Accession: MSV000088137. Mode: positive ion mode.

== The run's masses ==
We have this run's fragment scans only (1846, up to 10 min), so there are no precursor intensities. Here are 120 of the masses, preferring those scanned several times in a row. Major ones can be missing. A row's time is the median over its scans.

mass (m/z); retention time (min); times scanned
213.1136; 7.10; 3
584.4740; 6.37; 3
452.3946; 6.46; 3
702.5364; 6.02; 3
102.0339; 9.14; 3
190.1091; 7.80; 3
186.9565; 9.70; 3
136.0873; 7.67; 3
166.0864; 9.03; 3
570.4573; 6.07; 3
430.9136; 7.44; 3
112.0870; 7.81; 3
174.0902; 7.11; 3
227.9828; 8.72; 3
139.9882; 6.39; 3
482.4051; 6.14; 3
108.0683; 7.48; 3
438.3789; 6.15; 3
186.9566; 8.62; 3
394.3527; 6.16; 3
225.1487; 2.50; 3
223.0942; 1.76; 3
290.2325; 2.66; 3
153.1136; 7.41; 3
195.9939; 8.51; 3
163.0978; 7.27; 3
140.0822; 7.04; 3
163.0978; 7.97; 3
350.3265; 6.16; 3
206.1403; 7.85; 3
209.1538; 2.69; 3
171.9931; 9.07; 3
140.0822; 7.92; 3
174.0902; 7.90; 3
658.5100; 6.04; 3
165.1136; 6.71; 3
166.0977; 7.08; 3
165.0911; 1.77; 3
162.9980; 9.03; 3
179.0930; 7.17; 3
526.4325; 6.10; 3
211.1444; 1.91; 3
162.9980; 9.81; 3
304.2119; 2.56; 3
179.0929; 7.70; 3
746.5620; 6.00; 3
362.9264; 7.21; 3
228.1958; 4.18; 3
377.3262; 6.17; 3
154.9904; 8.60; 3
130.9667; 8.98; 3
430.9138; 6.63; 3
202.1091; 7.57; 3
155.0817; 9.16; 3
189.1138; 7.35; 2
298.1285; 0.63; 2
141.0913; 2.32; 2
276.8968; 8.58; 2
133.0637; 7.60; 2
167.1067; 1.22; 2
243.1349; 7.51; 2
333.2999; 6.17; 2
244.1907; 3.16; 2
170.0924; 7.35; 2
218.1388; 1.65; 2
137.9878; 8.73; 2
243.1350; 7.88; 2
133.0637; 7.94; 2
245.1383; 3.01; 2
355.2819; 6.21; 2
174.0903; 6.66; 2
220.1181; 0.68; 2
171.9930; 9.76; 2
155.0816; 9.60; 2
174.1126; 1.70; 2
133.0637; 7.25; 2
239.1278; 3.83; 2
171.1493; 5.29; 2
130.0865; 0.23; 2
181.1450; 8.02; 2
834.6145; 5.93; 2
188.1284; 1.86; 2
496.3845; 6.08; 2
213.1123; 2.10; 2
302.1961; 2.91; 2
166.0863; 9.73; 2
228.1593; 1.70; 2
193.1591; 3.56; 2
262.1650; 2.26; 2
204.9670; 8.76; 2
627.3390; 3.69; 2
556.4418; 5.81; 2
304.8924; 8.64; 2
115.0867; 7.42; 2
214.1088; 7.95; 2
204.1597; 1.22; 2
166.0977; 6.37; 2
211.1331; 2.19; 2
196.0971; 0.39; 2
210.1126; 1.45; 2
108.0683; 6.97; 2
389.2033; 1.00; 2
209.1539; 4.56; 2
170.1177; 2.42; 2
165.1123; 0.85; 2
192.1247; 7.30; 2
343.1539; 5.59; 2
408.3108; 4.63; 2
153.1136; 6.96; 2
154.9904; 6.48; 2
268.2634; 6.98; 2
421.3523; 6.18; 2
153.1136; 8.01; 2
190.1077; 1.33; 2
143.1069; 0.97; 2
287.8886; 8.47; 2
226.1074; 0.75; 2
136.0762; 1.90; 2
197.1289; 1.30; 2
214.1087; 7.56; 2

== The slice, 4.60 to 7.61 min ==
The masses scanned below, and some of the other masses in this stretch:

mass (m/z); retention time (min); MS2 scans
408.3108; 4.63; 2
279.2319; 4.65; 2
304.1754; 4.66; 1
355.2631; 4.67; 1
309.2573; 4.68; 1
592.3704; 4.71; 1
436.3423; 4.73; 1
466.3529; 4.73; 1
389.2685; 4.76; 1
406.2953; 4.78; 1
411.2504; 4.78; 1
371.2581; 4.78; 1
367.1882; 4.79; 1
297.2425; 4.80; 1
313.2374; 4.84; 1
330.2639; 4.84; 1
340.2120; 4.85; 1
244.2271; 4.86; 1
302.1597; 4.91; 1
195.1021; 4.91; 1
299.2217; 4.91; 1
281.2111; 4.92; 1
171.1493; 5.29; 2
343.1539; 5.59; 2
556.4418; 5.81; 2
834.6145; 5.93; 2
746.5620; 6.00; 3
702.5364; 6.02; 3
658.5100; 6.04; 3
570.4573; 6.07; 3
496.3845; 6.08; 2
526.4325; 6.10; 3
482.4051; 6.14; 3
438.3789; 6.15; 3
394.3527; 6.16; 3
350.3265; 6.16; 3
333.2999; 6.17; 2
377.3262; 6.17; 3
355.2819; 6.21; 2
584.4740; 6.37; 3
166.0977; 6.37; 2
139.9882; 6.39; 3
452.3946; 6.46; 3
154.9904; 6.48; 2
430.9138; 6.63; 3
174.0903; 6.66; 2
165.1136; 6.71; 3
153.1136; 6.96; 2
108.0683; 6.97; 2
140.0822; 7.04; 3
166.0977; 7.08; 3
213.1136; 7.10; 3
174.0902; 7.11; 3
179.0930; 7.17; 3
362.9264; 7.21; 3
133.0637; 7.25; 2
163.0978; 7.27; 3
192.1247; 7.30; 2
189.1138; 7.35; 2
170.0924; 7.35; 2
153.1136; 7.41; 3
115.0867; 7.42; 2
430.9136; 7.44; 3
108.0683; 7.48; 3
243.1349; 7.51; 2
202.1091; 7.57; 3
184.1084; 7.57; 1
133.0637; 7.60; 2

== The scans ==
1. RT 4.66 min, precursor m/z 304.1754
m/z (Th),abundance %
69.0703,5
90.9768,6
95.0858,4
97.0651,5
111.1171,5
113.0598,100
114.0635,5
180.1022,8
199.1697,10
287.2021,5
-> Fragment formulas: 199.1697 C12H23O2+, 113.0598 C6H9O2+, 97.0651 C6H9O+, 69.0703 C5H9+. C14H26NO6+; most likely C14H22O6 as [M+NH4]+. No structure assigned. Confidence 0.96.
Structure candidates for C14H22O6 [M+NH4]+, most likely first: C=C(C)C(=O)OCCOCCOCCOC(=O)C(=C)C: 44%; C=C(C)C(OO)(OOC(OO)(C(=C)C)C(=C)C)C(=C)C: 7%; 8-[2-(2-methylprop-2-enoyloxy)ethoxy]-8-oxooctanoic acid, C=C(C)C(=O)OCCOC(=O)CCCCCCC(=O)O: 3%; C=C(C)C(=O)OC(C)OC(C)OC(C)OC(=O)C(=C)C: 3%; none of these: 43%

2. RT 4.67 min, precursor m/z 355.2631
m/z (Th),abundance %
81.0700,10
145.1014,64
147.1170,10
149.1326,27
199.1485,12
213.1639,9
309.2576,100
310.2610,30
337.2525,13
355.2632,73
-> Fragment formulas: 337.2525 C24H33O+, 309.2576 C23H33+, 149.1326 C11H17+, 145.1014 C11H13+. Composition C24H35O2+; not identified further. Confidence 1.00. Likely class: Steroids and steroid derivatives.

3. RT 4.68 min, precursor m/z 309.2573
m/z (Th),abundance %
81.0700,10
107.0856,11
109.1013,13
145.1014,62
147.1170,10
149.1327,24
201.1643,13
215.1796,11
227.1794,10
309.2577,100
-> Composition C23H33+; not identified further. Possibly formed in the source. Confidence 0.98.

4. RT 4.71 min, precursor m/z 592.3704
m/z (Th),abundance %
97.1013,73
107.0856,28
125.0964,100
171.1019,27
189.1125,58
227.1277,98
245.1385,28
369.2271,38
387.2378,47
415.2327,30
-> C29H54NO11+; most likely C29H50O11 as [M+NH4]+. No structure assigned. Confidence 0.99.

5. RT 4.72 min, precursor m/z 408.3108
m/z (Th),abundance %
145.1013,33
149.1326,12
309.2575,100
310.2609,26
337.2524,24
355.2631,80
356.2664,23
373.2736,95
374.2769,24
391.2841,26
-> Fragment formulas: 373.2736 C24H37O3+, 355.2631 C24H35O2+, 309.2575 C23H33+. Level 3: C24H38O4 | [M+NH4]+ | 12-Ketolithocholic acid or isomer | CC(CCC(=O)O)C1CCC2C3CCC4CC(O)CCC4(C)C3CC(=O)C12C. Belongs to Steroids and steroid derivatives.

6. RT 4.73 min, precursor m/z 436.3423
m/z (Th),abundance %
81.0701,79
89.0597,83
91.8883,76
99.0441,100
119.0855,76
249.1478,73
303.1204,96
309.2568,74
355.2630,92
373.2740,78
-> Composition C26H46NO4+; not identified further. Confidence 0.93.

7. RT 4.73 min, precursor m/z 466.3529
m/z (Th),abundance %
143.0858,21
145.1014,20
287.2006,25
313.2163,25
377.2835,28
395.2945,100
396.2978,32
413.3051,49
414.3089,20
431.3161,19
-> C27H48NO5+; most likely C27H44O5 as [M+NH4]+. No structure assigned. Confidence 0.98. Likely class: Steroids and steroid derivatives.
Structure candidates for C27H44O5 [M+NH4]+, most likely first: 3alpha,12alpha-Dihydroxy-7-oxo-5beta-cholestan-26-oic acid, CC(CCCC(C)C1CCC2C3C(=O)CC4CC(O)CCC4(C)C3CC(O)C12C)C(=O)O: 15%; CC1(C)CCC(C(C)(O)C2CCC3(O)C4=CCC5CC(O)C(O)CC5(C)C4CCC23C)O1: 4%; none of these: 81%

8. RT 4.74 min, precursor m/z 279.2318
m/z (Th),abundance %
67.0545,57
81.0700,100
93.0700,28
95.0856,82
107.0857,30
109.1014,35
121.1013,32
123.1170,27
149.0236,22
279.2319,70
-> Composition C18H31O2+; not identified further. Confidence 1.00. Likely class: Fatty Acyls.

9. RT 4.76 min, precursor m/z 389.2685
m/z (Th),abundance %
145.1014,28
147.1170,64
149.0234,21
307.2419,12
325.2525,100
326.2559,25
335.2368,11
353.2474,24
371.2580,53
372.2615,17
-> Composition C24H37O4+; not identified further. Confidence 1.00. Likely class: Steroids and steroid derivatives.

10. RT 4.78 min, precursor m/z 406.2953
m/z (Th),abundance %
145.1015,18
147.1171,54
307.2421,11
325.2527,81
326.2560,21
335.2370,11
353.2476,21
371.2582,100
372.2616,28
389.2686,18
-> Peaks explained: 371.2582 C24H35O3+, 325.2527 C23H33O+. Composition C24H40NO4+; not identified further. Confidence 1.00. Likely class: Steroids and steroid derivatives.

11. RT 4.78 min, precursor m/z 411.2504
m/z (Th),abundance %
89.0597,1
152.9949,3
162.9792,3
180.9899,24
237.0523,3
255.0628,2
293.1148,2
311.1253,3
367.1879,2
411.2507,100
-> C24H36NaO4+; most likely C24H36O4 as [M+Na]+. No structure assigned. Confidence 0.91. Likely class: Steroids and steroid derivatives. Another ion of the same compound would help confirm this.

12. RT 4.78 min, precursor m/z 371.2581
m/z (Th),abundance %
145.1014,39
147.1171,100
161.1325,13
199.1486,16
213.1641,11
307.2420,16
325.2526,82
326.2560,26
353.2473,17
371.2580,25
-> Composition C24H35O3+; not identified further. Confidence 1.00. Likely class: Steroids and steroid derivatives.

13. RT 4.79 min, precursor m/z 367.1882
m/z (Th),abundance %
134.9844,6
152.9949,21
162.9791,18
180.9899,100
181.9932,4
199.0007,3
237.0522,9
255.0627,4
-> Peaks explained: 180.9899 C4H6O6P+, 152.9949 C3H6O5P+. C16H32O7P+; most likely C16H31O7P as [M+H]+. No structure assigned. Confidence 0.94. Likely class: Organic phosphonic acids and derivatives.
Structure candidates for C16H31O7P [M+H]+, most likely first: CCCCOC(=O)CC(C(=O)O)P(=O)(OCCCC)OCCCC (in silico): 7%; CCCCOC(=O)CC(C(=O)OCCCC)P(=O)(OCC)OCC (in silico): 5%; none of these: 88%

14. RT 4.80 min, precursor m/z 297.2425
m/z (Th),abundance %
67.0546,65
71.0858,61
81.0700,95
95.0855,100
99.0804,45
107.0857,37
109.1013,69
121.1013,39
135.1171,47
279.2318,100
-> Composition C18H33O3+; not identified further. Confidence 1.00.

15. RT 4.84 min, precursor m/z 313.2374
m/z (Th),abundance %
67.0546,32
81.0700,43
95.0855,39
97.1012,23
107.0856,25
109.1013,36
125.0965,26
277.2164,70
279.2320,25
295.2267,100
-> Peaks explained: 295.2267 C18H31O3+, 277.2164 C18H29O2+, 81.0700 C6H9+. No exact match. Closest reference: FA 18:2;O3 ([M+H-H2O]+ 311.2217), shifted by +2.0157 (+H2). (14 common, 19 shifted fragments) Ion formula C18H33O4+. The scaffold is a hypothesis.

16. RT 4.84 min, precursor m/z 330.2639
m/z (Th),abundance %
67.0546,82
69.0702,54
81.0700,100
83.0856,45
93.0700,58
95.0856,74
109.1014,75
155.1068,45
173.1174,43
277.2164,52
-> Fragments: 109.1014 C8H13+, 81.0700 C6H9+, 67.0546 C5H7+. Composition C18H36NO4+; not identified further. Confidence 1.00.

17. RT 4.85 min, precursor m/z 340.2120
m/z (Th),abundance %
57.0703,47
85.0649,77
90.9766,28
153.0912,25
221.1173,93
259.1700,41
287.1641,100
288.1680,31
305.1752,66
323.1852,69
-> C18H30NO5+; most likely C18H26O5 as [M+NH4]+. No structure assigned. Confidence 0.96.

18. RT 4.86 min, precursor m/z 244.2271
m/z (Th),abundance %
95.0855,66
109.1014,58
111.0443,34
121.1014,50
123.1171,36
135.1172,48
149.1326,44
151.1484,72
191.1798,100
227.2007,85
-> Composition C14H30NO2+; not identified further. Confidence 1.00.

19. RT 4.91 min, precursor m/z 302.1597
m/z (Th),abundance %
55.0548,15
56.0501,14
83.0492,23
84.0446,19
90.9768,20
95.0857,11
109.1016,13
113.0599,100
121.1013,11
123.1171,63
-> Peaks explained: 123.1171 C9H15+, 113.0599 C6H9O2+, 83.0492 C5H7O+, 55.0548 C4H7+. Composition C14H24NO6+; not identified further. Confidence 0.98.

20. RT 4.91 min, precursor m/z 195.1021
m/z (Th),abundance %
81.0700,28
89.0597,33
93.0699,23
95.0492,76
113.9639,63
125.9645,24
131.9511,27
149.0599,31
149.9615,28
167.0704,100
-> C11H15O3+; most likely C11H14O3 as [M+H]+. No structure assigned. Confidence 0.98.
Structure candidates for C11H14O3 [M+H]+, most likely first: Ethyl 4-ethoxybenzoate, CCOC(=O)c1ccc(OCC)cc1: 41%; none of these: 59%

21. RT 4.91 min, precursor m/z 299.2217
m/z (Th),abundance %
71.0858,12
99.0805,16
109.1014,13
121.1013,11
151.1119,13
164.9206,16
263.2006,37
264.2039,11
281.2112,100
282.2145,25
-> C17H31O4+; most likely C17H30O4 as [M+H]+. No structure assigned. Confidence 0.96.

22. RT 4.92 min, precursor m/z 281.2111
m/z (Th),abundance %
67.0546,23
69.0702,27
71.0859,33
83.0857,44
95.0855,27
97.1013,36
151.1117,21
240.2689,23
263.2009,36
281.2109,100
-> Appears at about the same time as scan 21, and together they fit one molecule, C17H30O4, as [M+H]+ there and [M+H-H2O]+ here. So this ion is probably C17H29O3+.

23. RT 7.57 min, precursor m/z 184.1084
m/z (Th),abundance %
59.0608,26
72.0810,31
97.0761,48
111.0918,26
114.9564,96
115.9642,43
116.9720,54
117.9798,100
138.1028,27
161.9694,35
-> Losses from the precursor: CH2O2 to 138.1028. Best ion formula, uncertain: C8H14N3O2+. This spectrum alone may not be enough to confirm it.

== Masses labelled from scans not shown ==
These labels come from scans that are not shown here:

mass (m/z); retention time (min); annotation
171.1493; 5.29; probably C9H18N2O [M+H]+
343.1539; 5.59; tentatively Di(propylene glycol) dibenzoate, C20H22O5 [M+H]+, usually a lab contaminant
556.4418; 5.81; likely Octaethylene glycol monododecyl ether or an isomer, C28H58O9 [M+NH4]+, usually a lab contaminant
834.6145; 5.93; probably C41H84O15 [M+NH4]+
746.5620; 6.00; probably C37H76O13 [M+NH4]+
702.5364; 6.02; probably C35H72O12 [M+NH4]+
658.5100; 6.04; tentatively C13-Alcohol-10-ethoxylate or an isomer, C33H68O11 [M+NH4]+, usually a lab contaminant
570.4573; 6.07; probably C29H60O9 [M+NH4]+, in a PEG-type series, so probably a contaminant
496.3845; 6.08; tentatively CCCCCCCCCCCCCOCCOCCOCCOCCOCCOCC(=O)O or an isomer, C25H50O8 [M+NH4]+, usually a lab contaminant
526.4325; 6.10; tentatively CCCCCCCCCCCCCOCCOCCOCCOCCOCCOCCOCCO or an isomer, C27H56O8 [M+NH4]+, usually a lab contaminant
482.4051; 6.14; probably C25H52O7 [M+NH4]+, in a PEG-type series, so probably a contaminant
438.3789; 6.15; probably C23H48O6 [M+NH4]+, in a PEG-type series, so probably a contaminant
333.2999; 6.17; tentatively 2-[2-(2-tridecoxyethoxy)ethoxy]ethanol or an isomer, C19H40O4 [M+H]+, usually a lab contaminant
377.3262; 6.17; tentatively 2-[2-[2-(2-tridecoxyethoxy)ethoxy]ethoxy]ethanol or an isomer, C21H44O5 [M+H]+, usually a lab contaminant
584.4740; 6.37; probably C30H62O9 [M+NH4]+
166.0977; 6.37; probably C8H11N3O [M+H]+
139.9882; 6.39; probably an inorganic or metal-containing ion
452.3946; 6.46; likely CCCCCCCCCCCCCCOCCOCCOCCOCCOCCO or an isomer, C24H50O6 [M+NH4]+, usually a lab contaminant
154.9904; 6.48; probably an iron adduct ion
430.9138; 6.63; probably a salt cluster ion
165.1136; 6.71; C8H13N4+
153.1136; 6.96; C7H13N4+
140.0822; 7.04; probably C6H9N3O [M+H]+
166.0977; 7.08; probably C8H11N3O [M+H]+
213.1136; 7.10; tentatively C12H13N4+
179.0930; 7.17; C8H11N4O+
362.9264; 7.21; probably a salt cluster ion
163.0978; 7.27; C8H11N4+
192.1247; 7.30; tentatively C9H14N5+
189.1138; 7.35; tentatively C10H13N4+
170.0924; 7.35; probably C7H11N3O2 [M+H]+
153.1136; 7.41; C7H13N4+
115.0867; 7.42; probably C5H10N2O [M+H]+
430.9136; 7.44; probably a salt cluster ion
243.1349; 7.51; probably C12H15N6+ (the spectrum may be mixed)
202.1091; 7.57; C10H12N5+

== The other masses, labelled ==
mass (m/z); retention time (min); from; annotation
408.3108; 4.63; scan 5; tentatively 12-Ketolithocholic acid or an isomer, C24H38O4 [M+NH4]+
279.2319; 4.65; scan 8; C18H31O2+
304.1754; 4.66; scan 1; probably C14H22O6 [M+NH4]+
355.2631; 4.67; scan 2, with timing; probably [M+H-2H2O]+ of the molecule that gives 408.3108 (tentatively 12-Ketolithocholic acid or an isomer)
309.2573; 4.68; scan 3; probably C23H33+
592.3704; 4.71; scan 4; probably C29H50O11 [M+NH4]+
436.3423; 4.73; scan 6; C26H46NO4+
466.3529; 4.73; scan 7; probably C27H44O5 [M+NH4]+
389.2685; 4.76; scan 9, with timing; probably [M+H]+ of the molecule that gives 411.2504 (C24H36O4)
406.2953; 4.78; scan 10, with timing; probably [M+NH4]+ of the molecule that gives 411.2504 (C24H36O4)
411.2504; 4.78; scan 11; probably C24H36O4 [M+Na]+
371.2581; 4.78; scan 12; C24H35O3+
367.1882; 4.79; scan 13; probably C16H31O7P [M+H]+
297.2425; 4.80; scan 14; C18H33O3+
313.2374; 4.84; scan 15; C18H33O4+
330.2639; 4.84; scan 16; C18H36NO4+
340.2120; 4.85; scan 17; probably C18H26O5 [M+NH4]+
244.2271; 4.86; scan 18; C14H30NO2+
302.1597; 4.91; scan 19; C14H24NO6+
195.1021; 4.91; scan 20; probably C11H14O3 [M+H]+
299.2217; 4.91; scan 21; probably C17H30O4 [M+H]+
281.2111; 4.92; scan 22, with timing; probably [M+H-H2O]+ of the molecule that gives 299.2217 (C17H30O4)
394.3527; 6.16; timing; probably [M+NH4]+ of the molecule that gives 377.3262 (C21H44O5), usually a lab contaminant
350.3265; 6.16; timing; probably [M+NH4]+ of the molecule that gives 333.2999 (tentatively 2-[2-(2-tridecoxyethoxy)ethoxy]ethanol or an isomer), usually a lab contaminant
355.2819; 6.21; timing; probably [M+Na]+ of the molecule that gives 333.2999 (tentatively 2-[2-(2-tridecoxyethoxy)ethoxy]ethanol or an isomer), usually a lab contaminant
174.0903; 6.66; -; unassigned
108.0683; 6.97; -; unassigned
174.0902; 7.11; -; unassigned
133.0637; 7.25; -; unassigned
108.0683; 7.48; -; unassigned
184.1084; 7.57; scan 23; tentatively C8H14N3O2+
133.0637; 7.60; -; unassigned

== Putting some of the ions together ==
- At 4.63 min, 2 masses probably come from one molecule, tentatively 12-Ketolithocholic acid or an isomer (C24H38O4): 408.3108 [M+NH4]+ and 355.2631 [M+H-2H2O]+.
- At 4.78 min, 3 masses probably come from one molecule, C24H36O4: 411.2504 [M+Na]+, 389.2685 [M+H]+ and 406.2953 [M+NH4]+.
- At 4.91 min, 2 masses probably come from one molecule, C17H30O4: 299.2217 [M+H]+ and 281.2111 [M+H-H2O]+.
- At 6.17 min, 3 masses probably come from one molecule, tentatively 2-[2-(2-tridecoxyethoxy)ethoxy]ethanol or an isomer (C19H40O4), usually a lab contaminant: 333.2999 [M+H]+, 355.2819 [M+Na]+ and 350.3265 [M+NH4]+.
- At 6.17 min, 2 masses probably come from one molecule, tentatively 2-[2-[2-(2-tridecoxyethoxy)ethoxy]ethoxy]ethanol or an isomer (C21H44O5), usually a lab contaminant: 377.3262 [M+H]+ and 394.3527 [M+NH4]+.